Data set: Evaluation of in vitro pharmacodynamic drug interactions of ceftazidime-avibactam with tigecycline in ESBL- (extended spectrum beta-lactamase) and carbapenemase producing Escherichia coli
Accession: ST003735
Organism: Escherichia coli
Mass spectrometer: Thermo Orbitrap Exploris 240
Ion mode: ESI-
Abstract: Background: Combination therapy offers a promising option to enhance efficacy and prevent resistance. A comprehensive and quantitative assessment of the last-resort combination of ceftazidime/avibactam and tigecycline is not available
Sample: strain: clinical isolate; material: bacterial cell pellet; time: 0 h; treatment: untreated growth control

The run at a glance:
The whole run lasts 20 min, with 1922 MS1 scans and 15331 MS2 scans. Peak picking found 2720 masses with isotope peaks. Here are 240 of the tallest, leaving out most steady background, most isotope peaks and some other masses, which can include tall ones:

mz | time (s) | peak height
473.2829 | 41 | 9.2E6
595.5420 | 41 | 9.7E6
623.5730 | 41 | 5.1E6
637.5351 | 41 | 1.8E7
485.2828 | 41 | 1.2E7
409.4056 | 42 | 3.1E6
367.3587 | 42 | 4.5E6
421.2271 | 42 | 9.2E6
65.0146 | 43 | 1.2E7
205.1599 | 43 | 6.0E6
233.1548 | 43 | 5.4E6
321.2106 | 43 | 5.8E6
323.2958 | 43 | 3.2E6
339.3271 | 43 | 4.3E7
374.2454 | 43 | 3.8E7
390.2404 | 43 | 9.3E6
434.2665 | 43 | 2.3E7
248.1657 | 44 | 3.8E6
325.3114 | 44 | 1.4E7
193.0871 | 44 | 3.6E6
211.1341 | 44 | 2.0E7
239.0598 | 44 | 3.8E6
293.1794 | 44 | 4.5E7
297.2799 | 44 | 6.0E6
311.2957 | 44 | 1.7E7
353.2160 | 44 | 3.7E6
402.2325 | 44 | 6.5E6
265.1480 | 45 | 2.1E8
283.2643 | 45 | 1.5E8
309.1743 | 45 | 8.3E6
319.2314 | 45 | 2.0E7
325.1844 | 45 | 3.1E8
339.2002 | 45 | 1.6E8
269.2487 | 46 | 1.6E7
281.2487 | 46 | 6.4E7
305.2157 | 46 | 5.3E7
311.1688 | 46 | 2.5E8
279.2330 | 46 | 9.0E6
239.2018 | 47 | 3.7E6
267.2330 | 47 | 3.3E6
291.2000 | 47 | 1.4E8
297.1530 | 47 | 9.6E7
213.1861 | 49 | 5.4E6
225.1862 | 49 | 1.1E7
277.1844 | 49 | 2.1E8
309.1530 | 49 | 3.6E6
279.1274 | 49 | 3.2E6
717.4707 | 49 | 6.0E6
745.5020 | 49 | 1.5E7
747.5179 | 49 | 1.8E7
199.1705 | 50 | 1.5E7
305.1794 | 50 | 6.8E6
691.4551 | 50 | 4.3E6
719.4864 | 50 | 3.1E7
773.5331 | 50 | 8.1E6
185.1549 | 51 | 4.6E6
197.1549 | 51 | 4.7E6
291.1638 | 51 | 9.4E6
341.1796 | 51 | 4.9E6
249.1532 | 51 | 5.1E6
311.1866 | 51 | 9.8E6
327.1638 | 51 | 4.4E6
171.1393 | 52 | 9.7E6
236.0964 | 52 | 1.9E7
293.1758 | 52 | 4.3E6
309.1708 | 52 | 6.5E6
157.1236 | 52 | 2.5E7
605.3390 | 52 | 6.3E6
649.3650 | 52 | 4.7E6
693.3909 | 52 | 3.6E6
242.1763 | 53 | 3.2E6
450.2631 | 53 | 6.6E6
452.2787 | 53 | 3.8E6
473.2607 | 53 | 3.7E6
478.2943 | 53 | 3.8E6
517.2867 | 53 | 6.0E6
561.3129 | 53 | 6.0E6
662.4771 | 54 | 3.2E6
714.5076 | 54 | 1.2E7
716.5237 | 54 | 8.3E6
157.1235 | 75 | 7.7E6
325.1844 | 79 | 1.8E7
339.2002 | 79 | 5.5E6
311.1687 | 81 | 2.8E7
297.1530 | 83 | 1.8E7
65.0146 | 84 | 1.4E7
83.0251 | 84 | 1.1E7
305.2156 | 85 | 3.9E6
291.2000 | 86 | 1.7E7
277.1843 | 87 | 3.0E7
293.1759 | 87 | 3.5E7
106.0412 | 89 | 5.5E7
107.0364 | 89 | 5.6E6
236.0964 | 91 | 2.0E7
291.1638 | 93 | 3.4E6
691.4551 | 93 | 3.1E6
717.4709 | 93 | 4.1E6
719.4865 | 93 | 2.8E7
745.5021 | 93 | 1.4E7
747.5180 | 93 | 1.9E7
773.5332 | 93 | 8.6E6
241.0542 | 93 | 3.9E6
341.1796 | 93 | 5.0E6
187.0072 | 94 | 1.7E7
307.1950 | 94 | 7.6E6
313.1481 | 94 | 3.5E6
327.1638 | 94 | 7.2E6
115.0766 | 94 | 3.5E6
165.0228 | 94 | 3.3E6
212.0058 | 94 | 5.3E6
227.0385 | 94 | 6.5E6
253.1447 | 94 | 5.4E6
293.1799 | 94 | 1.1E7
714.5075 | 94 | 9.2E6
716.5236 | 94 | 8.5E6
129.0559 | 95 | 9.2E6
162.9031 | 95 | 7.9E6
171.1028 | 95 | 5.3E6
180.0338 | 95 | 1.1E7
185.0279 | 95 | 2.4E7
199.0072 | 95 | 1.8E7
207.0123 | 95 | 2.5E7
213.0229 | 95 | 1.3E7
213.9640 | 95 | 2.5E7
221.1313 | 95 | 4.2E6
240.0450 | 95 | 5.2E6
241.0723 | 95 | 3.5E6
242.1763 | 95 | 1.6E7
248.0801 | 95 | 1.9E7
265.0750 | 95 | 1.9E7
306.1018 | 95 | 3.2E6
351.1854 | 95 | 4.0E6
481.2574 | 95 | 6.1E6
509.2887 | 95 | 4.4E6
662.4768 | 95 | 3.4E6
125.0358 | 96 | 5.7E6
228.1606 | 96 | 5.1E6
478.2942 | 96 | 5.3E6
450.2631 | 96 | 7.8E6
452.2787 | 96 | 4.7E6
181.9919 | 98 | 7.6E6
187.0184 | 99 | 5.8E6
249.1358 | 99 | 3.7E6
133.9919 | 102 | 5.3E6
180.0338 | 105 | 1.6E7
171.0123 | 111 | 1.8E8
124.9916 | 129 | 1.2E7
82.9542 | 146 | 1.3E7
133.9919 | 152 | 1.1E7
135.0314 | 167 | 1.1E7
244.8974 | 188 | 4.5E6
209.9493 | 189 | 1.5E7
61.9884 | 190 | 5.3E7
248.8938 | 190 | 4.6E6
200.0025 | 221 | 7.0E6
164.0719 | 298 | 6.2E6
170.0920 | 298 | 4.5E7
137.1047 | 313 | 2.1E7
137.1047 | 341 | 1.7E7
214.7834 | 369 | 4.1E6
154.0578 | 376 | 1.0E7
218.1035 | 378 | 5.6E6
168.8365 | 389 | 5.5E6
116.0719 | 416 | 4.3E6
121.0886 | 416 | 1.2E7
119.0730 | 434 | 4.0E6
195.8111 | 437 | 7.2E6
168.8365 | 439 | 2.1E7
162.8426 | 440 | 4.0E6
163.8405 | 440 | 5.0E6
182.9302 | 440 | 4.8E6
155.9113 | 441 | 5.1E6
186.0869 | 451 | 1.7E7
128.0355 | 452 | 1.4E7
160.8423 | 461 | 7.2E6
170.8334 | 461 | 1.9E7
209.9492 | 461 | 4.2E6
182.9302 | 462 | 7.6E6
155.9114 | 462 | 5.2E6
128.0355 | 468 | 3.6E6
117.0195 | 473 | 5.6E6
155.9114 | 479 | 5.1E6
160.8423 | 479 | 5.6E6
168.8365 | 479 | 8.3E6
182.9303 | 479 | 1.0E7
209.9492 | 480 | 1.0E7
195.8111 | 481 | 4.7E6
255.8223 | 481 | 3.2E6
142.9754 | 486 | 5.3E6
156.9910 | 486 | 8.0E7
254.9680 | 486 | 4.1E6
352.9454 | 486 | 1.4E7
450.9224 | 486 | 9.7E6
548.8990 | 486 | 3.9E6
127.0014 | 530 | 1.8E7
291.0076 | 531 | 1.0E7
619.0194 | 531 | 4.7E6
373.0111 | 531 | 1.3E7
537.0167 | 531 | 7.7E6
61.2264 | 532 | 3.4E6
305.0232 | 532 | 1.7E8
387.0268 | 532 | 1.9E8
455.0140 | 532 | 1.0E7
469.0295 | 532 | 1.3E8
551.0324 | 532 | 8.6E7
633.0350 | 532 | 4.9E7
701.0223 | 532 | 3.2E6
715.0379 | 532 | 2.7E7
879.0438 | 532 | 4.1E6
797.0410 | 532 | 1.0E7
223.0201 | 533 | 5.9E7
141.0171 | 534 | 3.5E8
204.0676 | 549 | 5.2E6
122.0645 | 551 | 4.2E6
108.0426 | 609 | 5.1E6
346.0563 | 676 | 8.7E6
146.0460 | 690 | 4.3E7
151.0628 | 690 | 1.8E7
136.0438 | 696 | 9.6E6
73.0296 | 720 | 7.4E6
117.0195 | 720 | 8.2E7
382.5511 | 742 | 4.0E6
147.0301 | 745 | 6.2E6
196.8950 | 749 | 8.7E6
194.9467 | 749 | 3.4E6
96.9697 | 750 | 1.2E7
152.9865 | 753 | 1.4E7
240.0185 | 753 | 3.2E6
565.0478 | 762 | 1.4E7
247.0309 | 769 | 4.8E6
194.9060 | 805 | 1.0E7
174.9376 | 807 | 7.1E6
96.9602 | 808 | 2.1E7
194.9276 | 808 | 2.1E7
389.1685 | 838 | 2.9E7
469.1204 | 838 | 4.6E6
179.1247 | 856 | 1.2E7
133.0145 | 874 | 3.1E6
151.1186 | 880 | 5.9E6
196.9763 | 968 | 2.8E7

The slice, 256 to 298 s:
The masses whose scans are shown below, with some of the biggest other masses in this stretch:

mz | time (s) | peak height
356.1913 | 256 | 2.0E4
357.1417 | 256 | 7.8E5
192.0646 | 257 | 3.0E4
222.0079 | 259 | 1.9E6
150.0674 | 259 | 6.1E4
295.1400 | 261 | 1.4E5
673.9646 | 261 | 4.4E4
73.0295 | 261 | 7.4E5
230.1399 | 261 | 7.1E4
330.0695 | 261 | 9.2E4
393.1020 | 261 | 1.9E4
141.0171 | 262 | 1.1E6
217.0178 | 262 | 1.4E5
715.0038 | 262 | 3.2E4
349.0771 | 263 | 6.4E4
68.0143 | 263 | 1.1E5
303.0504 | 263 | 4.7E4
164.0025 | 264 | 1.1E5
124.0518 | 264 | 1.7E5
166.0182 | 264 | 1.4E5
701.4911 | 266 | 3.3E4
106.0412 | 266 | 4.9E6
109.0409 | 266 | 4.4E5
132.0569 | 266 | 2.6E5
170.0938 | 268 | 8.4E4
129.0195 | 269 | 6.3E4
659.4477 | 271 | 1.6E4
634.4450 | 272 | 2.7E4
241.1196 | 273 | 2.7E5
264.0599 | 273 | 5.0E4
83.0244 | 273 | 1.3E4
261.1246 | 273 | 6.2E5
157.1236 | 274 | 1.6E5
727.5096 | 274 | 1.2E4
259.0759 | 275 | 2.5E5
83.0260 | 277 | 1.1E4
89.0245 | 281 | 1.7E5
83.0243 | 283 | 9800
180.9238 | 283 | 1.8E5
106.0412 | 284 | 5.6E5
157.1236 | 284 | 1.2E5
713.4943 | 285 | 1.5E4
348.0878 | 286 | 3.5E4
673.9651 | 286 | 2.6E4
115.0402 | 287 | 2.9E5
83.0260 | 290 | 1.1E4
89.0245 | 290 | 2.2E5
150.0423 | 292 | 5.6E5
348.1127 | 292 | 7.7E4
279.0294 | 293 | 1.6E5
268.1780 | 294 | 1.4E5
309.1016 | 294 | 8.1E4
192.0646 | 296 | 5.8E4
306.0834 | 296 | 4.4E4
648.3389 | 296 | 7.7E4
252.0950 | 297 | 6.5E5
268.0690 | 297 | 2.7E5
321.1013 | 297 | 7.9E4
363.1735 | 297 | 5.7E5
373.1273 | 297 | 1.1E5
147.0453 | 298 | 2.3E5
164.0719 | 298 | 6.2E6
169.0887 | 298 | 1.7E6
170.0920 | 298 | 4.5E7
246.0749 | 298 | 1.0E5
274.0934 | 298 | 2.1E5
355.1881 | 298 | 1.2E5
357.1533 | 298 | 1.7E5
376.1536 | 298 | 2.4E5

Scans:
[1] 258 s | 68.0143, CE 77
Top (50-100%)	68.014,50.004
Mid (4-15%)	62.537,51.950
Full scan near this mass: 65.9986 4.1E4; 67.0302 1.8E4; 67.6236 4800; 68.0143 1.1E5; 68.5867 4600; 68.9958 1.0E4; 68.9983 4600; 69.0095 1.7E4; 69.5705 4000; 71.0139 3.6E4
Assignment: Ion C3H2NO-, likely [M-H]- of C3H3NO; structure open. This scan alone may not settle the call.
Annotated peaks:
  68.014 C3H2NO- (precursor)
  50.004 C3N- loss of H2O

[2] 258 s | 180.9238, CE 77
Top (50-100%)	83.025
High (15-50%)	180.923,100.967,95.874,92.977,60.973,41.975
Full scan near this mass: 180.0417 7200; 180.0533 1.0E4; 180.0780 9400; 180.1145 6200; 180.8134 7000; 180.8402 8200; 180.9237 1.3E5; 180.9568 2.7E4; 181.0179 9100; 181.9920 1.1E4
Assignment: Likely inorganic or metal-containing ion.

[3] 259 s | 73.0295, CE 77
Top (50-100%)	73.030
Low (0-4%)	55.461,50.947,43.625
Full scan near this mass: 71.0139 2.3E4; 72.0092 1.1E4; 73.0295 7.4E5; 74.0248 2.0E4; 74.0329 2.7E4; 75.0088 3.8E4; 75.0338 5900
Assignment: Composition C3H5O2-; not identified further. This scan alone may not settle the call.

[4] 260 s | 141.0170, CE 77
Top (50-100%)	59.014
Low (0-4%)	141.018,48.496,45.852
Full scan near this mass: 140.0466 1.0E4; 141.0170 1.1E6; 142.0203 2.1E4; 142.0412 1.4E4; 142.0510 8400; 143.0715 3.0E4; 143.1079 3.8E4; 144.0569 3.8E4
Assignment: Ion formula probably C4H6NaO4-. Another ion of the same compound would help confirm this.
Annotated peaks:
  141.018 C4H6NaO4- (precursor)
  59.014 C2H3O2- loss of C2H3NaO2

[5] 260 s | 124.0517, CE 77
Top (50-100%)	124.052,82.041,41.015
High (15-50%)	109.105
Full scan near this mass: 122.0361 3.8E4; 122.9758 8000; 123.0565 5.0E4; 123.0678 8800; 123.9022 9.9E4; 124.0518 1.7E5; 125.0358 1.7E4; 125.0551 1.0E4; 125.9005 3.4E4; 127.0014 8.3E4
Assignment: Ion C5H6N3O-, likely [M-H]- of C5H7N3O; structure open.
Annotated peaks:
  124.052 C5H6N3O- (precursor)
  82.041 C3H4N3- loss of C2H2O

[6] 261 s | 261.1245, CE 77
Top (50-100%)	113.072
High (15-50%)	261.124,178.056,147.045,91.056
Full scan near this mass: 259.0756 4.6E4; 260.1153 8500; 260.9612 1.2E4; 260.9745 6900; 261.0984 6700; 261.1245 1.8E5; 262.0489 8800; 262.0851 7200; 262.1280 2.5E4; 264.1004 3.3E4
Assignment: Composition C14H17N2O3-; not identified further. Likely class: Carboxylic acids and derivatives.
Annotated peaks:
  261.124 C14H17N2O3- (precursor)
  147.045 C9H7O2-
  113.072 C5H9N2O-
  91.056 C7H7-

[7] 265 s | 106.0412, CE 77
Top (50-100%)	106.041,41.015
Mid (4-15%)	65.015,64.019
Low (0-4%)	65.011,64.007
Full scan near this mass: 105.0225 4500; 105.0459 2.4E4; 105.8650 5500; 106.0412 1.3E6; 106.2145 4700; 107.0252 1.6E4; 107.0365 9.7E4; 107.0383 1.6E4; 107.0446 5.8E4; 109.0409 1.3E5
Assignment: Composition C5H4N3-; not identified further.
Annotated peaks:
  106.041 C5H4N3- (precursor)
  65.015 C3HN2- loss of C2H3N
  64.019 C4H2N- loss of CH2N2

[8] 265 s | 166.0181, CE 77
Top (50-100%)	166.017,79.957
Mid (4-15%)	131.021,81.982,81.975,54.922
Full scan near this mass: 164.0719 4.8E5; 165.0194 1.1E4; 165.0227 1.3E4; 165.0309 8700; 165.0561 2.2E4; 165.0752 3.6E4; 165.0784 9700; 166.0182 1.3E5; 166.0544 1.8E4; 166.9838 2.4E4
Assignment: Ion C4H8NO4S-, likely [M-H]- of C4H9NO4S; structure open.
Possible structures for C4H9NO4S [M-H]- (probability):
  0.28 N-Acetyltaurine, CC(=O)NCCS(=O)(=O)O
  0.06 2-(dimethylamino)-2-oxoethanesulfonic acid, CN(C)C(=O)CS(=O)(=O)O
  0.03 O=S(=O)(O)OCCN1CC1 (in silico)
  0.63 not listed
Annotated peaks:
  166.017 C4H8NO4S- (precursor)
  81.975 C3NS-

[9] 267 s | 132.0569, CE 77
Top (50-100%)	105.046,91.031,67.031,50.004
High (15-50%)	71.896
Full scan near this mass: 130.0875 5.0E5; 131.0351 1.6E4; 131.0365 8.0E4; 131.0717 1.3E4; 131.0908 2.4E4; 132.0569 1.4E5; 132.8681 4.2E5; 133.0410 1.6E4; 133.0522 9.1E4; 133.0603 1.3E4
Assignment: Ion C7H6N3-, likely [M-H]- of C7H7N3; structure open.
Possible structures for C7H7N3 [M-H]- (probability):
  0.05 4-(1H-imidazol-5-yl)but-3-enenitrile, N#CCC=Cc1cnc[nH]1
  0.05 3-(cyanomethyl)pentanedinitrile, N#CCC(CC#N)CC#N
  0.04 1-(1H-pyrrol-2-yl)imidazole, c1c[nH]c(-n2ccnc2)c1
  0.86 not listed
Annotated peaks:
  105.046 C6H5N2- loss of HCN
  91.031 C5H3N2- loss of C2H3N
  67.031 C3H3N2- loss of C4H3N
  50.004 C3N- loss of C4H6N2

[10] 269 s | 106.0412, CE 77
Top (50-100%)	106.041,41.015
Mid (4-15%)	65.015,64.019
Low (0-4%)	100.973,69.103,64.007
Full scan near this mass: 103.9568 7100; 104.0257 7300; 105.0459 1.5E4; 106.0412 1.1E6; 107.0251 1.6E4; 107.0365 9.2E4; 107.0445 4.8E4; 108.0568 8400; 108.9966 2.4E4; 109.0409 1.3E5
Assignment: Ion C5H4N3-, likely [M-H]- of C5H5N3; structure open.
Possible structures for C5H5N3 [M-H]- (probability):
  0.11 5-ethynyl-1H-imidazol-2-amine, C#Cc1cnc(N)[nH]1
  0.04 CC(CC#N)=NC#N (in silico)
  0.85 not listed
Annotated peaks:
  106.041 C5H4N3- (precursor)
  65.015 C3HN2- loss of C2H3N
  64.019 C4H2N- loss of CH2N2

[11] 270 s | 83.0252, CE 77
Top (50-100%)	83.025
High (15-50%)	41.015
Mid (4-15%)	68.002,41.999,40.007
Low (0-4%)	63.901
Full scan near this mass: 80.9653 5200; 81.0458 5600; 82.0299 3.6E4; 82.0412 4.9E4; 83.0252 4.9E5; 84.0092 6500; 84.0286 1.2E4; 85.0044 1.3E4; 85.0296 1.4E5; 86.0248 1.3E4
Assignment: Ion C3H3N2O-, likely [M-H]- of C3H4N2O; structure open.
Possible structures for C3H4N2O [M-H]- (probability):
  0.43 N-cyanoacetamide, CC(=O)NC#N
  0.57 not listed
Annotated peaks:
  83.025 C3H3N2O- (precursor)
  68.002 C2N2O-•
  41.999 CNO- loss of C2H3N

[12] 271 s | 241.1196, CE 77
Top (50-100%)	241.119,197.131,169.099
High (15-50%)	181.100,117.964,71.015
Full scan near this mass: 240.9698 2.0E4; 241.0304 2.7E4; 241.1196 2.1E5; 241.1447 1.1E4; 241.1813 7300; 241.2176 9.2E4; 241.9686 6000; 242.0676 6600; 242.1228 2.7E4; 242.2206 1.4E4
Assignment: Composition C11H17N2O4-; not identified further.
Annotated peaks:
  241.119 C11H17N2O4- (precursor)
  197.131 C10H17N2O2- loss of CO2
  169.099 C8H13N2O2- loss of C3H4O2
  71.015 C3H3O2-

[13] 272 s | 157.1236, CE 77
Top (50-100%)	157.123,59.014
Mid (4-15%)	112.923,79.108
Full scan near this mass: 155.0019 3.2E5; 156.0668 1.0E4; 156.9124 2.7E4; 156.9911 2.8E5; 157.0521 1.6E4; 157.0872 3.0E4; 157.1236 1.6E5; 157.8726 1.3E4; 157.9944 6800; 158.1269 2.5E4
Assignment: Ion C9H17O2-, likely [M-H]- of C9H18O2; structure open.
Possible structures for C9H18O2 [M-H]- (probability):
  0.28 Heptyl acetate, CCCCCCCOC(C)=O
  0.72 not listed
Annotated peaks:
  157.123 C9H17O2- (precursor)
  59.014 C2H3O2- loss of C7H14

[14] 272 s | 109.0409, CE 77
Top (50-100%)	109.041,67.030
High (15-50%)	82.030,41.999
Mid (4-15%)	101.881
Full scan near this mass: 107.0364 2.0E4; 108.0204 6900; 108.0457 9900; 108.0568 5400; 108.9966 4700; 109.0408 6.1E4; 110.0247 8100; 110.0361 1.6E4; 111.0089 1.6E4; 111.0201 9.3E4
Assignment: Ion C5H5N2O-, likely [M-H]- of C5H6N2O; structure open.
Possible structures for C5H6N2O [M-H]- (probability):
  0.09 N-(1-cyanoethenyl)acetamide, C=C(C#N)NC(C)=O
  0.09 1-(1H-pyrazol-4-yl)ethanone, CC(=O)c1cn[nH]c1
  0.82 not listed
Annotated peaks:
  109.041 C5H5N2O- (precursor)
  82.030 C4H4NO- loss of HCN
  67.030 C3H3N2- loss of C2H2O
  41.999 CNO- loss of C4H5N

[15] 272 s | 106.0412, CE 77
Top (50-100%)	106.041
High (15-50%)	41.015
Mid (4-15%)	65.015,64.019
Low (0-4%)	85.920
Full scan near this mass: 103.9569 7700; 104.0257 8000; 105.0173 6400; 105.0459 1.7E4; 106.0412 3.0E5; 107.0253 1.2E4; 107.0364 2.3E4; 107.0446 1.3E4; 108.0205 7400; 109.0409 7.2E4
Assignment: Ion C5H4N3-, likely [M-H]- of C5H5N3; structure open.
Possible structures for C5H5N3 [M-H]- (probability):
  0.11 5-ethynyl-1H-imidazol-2-amine, C#Cc1cnc(N)[nH]1
  0.04 CC(CC#N)=NC#N (in silico)
  0.85 not listed
Annotated peaks:
  106.041 C5H4N3- (precursor)
  65.015 C3HN2- loss of C2H3N
  64.019 C4H2N- loss of CH2N2

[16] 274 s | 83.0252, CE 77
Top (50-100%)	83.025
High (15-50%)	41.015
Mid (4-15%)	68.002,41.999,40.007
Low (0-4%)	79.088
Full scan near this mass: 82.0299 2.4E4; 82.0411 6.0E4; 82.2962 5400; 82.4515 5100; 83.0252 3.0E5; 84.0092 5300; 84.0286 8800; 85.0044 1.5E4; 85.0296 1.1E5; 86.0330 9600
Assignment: Ion C3H3N2O-, likely [M-H]- of C3H4N2O; structure open.
Possible structures for C3H4N2O [M-H]- (probability):
  0.43 N-cyanoacetamide, CC(=O)NC#N
  0.57 not listed
Annotated peaks:
  83.025 C3H3N2O- (precursor)
  68.002 C2N2O-•
  41.999 CNO- loss of C2H3N

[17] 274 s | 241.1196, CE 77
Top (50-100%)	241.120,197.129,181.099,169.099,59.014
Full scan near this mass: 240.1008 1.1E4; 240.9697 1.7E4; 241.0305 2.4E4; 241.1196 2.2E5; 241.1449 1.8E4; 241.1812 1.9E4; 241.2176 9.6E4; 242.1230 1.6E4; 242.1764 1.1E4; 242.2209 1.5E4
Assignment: Composition C11H17N2O4-; not identified further.
Annotated peaks:
  241.120 C11H17N2O4- (precursor)
  197.129 C10H17N2O2- loss of CO2
  181.099 C9H13N2O2- loss of C2H4O2
  169.099 C8H13N2O2- loss of C3H4O2
  59.014 C2H3O2-

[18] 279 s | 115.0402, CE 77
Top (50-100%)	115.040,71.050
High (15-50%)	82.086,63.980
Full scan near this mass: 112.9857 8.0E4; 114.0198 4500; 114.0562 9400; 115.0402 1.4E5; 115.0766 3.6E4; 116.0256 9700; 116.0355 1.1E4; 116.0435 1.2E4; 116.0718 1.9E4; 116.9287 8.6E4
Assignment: Ion C5H7O3-, likely [M-H]- of C5H8O3; structure open.
Annotated peaks:
  115.040 C5H7O3- (precursor)
  71.050 C4H7O- loss of CO2

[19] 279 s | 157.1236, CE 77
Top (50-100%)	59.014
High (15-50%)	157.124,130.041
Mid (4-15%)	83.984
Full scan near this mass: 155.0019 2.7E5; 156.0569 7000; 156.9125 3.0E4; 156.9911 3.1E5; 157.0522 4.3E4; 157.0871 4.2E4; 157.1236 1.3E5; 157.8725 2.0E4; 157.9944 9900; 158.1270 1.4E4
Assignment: Ion C9H17O2-, likely [M-H]- of C9H18O2; structure open.
Possible structures for C9H18O2 [M-H]- (probability):
  0.28 Heptyl acetate, CCCCCCCOC(C)=O
  0.72 not listed
Annotated peaks:
  157.124 C9H17O2- (precursor)
  59.014 C2H3O2- loss of C7H14

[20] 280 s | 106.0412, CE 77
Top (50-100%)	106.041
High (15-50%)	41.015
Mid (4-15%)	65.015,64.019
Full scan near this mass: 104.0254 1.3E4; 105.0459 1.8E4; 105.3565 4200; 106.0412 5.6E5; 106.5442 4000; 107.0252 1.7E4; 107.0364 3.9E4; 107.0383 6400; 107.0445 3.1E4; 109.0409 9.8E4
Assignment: Ion C5H4N3-, likely [M-H]- of C5H5N3; structure open.
Possible structures for C5H5N3 [M-H]- (probability):
  0.11 5-ethynyl-1H-imidazol-2-amine, C#Cc1cnc(N)[nH]1
  0.04 CC(CC#N)=NC#N (in silico)
  0.85 not listed
Annotated peaks:
  106.041 C5H4N3- (precursor)
  65.015 C3HN2- loss of C2H3N
  64.019 C4H2N- loss of CH2N2

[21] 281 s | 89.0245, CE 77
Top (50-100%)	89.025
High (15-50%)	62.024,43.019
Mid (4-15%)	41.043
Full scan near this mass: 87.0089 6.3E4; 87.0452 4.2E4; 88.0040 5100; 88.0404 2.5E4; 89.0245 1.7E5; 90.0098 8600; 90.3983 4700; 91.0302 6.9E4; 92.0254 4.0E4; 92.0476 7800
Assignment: Composition C3H5O3-; not identified further.
Annotated peaks:
  89.025 C3H5O3- (precursor)
  43.019 C2H3O- loss of CH2O2

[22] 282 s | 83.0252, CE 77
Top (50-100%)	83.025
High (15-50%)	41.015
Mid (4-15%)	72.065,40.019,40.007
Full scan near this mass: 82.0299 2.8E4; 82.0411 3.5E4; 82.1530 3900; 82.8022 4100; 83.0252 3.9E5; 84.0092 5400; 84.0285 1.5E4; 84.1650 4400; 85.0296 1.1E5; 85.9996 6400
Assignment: Ion C3H3N2O-, likely [M-H]- of C3H4N2O; structure open.
Possible structures for C3H4N2O [M-H]- (probability):
  0.24 N-cyanoacetamide, CC(=O)NC#N
  0.76 not listed
Annotated peaks:
  83.025 C3H3N2O- (precursor)
  40.019 C2H2N- loss of HNCO

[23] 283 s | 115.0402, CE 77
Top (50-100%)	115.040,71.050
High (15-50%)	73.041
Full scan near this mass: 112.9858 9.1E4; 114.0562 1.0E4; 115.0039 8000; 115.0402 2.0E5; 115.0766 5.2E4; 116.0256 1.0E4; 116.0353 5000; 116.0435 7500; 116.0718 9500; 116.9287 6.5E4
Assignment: Ion C5H7O3-, likely [M-H]- of C5H8O3; structure open.
Possible structures for C5H8O3 [M-H]- (probability):
  0.27 3-Oxopentanoic acid, CCC(=O)CC(=O)O
  0.08 Levulinic acid, CC(=O)CCC(=O)O
  0.08 5-oxopentanoate, O=CCCCC(=O)O
  0.06 2-Hydroxy-3-methylbut-2-enoic acid, CC(C)=C(O)C(=O)O
  0.51 not listed
Annotated peaks:
  115.040 C5H7O3- (precursor)
  71.050 C4H7O- loss of CO2

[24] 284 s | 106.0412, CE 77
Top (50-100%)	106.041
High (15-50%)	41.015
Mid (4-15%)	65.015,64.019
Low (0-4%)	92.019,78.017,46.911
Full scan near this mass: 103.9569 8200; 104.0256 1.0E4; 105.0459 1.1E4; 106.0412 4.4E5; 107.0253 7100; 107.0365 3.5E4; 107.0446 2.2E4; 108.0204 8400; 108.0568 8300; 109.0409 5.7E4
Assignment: Ion C5H4N3-, likely [M-H]- of C5H5N3; structure open.
Possible structures for C5H5N3 [M-H]- (probability):
  0.11 5-ethynyl-1H-imidazol-2-amine, C#Cc1cnc(N)[nH]1
  0.04 CC(CC#N)=NC#N (in silico)
  0.85 not listed
Annotated peaks:
  106.041 C5H4N3- (precursor)
  65.015 C3HN2- loss of C2H3N
  64.019 C4H2N- loss of CH2N2

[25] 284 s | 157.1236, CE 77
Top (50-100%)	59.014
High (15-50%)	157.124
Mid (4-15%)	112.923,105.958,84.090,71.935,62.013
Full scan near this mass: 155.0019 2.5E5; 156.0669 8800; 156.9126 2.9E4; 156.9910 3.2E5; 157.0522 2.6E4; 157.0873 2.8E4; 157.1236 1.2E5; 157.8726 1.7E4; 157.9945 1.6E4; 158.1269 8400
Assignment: Ion C9H17O2-, likely [M-H]- of C9H18O2; structure open.
Possible structures for C9H18O2 [M-H]- (probability):
  0.33 Heptyl acetate, CCCCCCCOC(C)=O
  0.67 not listed
Annotated peaks:
  157.124 C9H17O2- (precursor)
  59.014 C2H3O2- loss of C7H14

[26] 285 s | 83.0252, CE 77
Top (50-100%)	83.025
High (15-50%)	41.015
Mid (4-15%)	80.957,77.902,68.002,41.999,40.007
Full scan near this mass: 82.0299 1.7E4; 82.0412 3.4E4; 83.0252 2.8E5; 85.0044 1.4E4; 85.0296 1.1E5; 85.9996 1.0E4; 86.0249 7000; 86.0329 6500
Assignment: Composition C3H3N2O-; not identified further.
Annotated peaks:
  83.025 C3H3N2O- (precursor)
  68.002 C2N2O-•
  41.999 CNO- loss of C2H3N

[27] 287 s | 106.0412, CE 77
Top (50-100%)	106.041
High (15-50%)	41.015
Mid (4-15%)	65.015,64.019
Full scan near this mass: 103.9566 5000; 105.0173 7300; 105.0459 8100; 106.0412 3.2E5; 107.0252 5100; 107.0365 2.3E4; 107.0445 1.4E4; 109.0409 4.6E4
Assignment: Ion C5H4N3-, likely [M-H]- of C5H5N3; structure open.
Possible structures for C5H5N3 [M-H]- (probability):
  0.11 5-ethynyl-1H-imidazol-2-amine, C#Cc1cnc(N)[nH]1
  0.04 CC(CC#N)=NC#N (in silico)
  0.85 not listed
Annotated peaks:
  106.041 C5H4N3- (precursor)
  65.015 C3HN2- loss of C2H3N
  64.019 C4H2N- loss of CH2N2

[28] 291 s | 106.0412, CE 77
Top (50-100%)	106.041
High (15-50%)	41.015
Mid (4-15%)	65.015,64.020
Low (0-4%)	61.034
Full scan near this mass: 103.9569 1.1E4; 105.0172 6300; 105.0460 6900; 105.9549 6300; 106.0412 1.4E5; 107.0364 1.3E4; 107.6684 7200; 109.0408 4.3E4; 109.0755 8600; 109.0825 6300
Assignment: Ion C5H4N3-, likely [M-H]- of C5H5N3; structure open.
Possible structures for C5H5N3 [M-H]- (probability):
  0.11 5-ethynyl-1H-imidazol-2-amine, C#Cc1cnc(N)[nH]1
  0.04 CC(CC#N)=NC#N (in silico)
  0.85 not listed
Annotated peaks:
  106.041 C5H4N3- (precursor)
  65.015 C3HN2- loss of C2H3N
  64.020 C4H2N- loss of CH2N2

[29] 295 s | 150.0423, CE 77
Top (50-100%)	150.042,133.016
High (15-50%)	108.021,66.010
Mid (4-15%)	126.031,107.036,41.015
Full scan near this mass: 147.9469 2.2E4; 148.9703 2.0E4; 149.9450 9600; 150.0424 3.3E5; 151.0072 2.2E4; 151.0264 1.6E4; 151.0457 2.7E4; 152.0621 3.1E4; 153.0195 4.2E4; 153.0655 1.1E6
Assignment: Neutral formula C5H5N5O ([M-H]-); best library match guanine, SMILES Nc1nc(=O)c2[nH]cnc2[nH]1. A positional isomer or stereoisomer could give the same spectrum.
Annotated peaks:
  150.042 C5H4N5O- (precursor)
  108.021 C4H2N3O- loss of CH2N2
  107.036 C4H3N4- loss of HNCO

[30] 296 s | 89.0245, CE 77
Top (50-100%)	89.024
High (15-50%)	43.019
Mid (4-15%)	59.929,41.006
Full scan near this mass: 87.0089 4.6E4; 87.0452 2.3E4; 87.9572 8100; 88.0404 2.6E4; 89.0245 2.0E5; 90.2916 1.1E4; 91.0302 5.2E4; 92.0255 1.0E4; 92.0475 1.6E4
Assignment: Composition C3H5O3-; not identified further.
Annotated peaks:
  89.024 C3H5O3- (precursor)
  43.019 C2H3O- loss of CH2O2

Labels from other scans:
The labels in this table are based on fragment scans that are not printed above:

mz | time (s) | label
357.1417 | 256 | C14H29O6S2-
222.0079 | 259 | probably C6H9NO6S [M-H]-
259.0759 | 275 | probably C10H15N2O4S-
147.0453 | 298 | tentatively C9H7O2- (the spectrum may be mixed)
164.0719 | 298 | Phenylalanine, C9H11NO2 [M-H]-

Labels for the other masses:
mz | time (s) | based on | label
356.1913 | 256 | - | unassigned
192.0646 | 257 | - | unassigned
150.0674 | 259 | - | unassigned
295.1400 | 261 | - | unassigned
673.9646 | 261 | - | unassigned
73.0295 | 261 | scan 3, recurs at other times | probably C3H5O2- (perhaps background, or a peak's tail)
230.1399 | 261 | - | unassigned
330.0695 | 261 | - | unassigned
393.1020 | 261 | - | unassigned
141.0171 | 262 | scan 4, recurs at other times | tentatively C4H6NaO4- (perhaps background, or a peak's tail)
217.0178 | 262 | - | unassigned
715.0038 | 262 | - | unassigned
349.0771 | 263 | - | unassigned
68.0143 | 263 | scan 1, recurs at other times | probably C3H3NO [M-H]- (perhaps background, or a peak's tail)
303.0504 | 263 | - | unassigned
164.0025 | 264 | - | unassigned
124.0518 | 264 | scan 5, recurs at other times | probably C5H7N3O [M-H]- (perhaps background, or a peak's tail)
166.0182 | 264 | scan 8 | probably C4H9NO4S [M-H]-
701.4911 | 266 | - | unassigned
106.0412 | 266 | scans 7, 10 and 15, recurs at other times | probably C5H5N3 [M-H]- (perhaps background, or a peak's tail)
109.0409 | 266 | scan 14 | probably C5H6N2O [M-H]-
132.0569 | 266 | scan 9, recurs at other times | probably C7H7N3 [M-H]- (perhaps background, or a peak's tail)
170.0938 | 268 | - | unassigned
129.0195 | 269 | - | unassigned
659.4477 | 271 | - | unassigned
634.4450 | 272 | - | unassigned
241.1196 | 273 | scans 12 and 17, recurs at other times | C11H17N2O4- (perhaps background, or a peak's tail)
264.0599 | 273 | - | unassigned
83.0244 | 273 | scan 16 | probably C3H4N2O [M-H]-
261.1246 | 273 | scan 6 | C14H17N2O3-
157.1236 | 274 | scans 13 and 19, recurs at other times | probably C9H18O2 [M-H]- (perhaps background, or a peak's tail)
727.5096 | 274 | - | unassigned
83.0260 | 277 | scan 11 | probably C3H4N2O [M-H]-
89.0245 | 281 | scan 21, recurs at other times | C3H5O3- (perhaps background, or a peak's tail)
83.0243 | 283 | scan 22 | probably C3H4N2O [M-H]-
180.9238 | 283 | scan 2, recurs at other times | probably an inorganic or metal-containing ion (perhaps background, or a peak's tail)
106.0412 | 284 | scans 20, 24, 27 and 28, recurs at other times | probably C5H5N3 [M-H]- (perhaps background, or a peak's tail)
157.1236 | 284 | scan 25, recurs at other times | probably C9H18O2 [M-H]- (perhaps background, or a peak's tail)
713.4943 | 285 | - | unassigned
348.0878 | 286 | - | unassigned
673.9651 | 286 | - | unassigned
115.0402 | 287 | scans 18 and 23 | probably C5H8O3 [M-H]-
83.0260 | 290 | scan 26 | C3H3N2O-
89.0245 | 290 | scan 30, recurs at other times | C3H5O3- (perhaps background, or a peak's tail)
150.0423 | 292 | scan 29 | putatively guanine, C5H5N5O [M-H]-
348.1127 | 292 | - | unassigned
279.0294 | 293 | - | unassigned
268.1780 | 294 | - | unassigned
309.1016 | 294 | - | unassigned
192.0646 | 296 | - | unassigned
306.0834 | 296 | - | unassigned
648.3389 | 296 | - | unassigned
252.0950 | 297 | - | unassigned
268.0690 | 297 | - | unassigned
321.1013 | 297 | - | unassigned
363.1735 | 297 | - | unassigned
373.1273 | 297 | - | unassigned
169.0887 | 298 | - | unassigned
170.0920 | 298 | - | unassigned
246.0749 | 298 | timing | probably [M-H+CH3COONa]- of the molecule that gives 164.0719 (Phenylalanine)
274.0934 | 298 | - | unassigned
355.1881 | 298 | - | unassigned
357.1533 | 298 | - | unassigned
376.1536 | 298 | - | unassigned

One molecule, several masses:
- At 298 s, 2 masses probably come from one molecule, Phenylalanine (C9H11NO2): 164.0719 [M-H]- and 246.0749 [M-H+CH3COONa]-.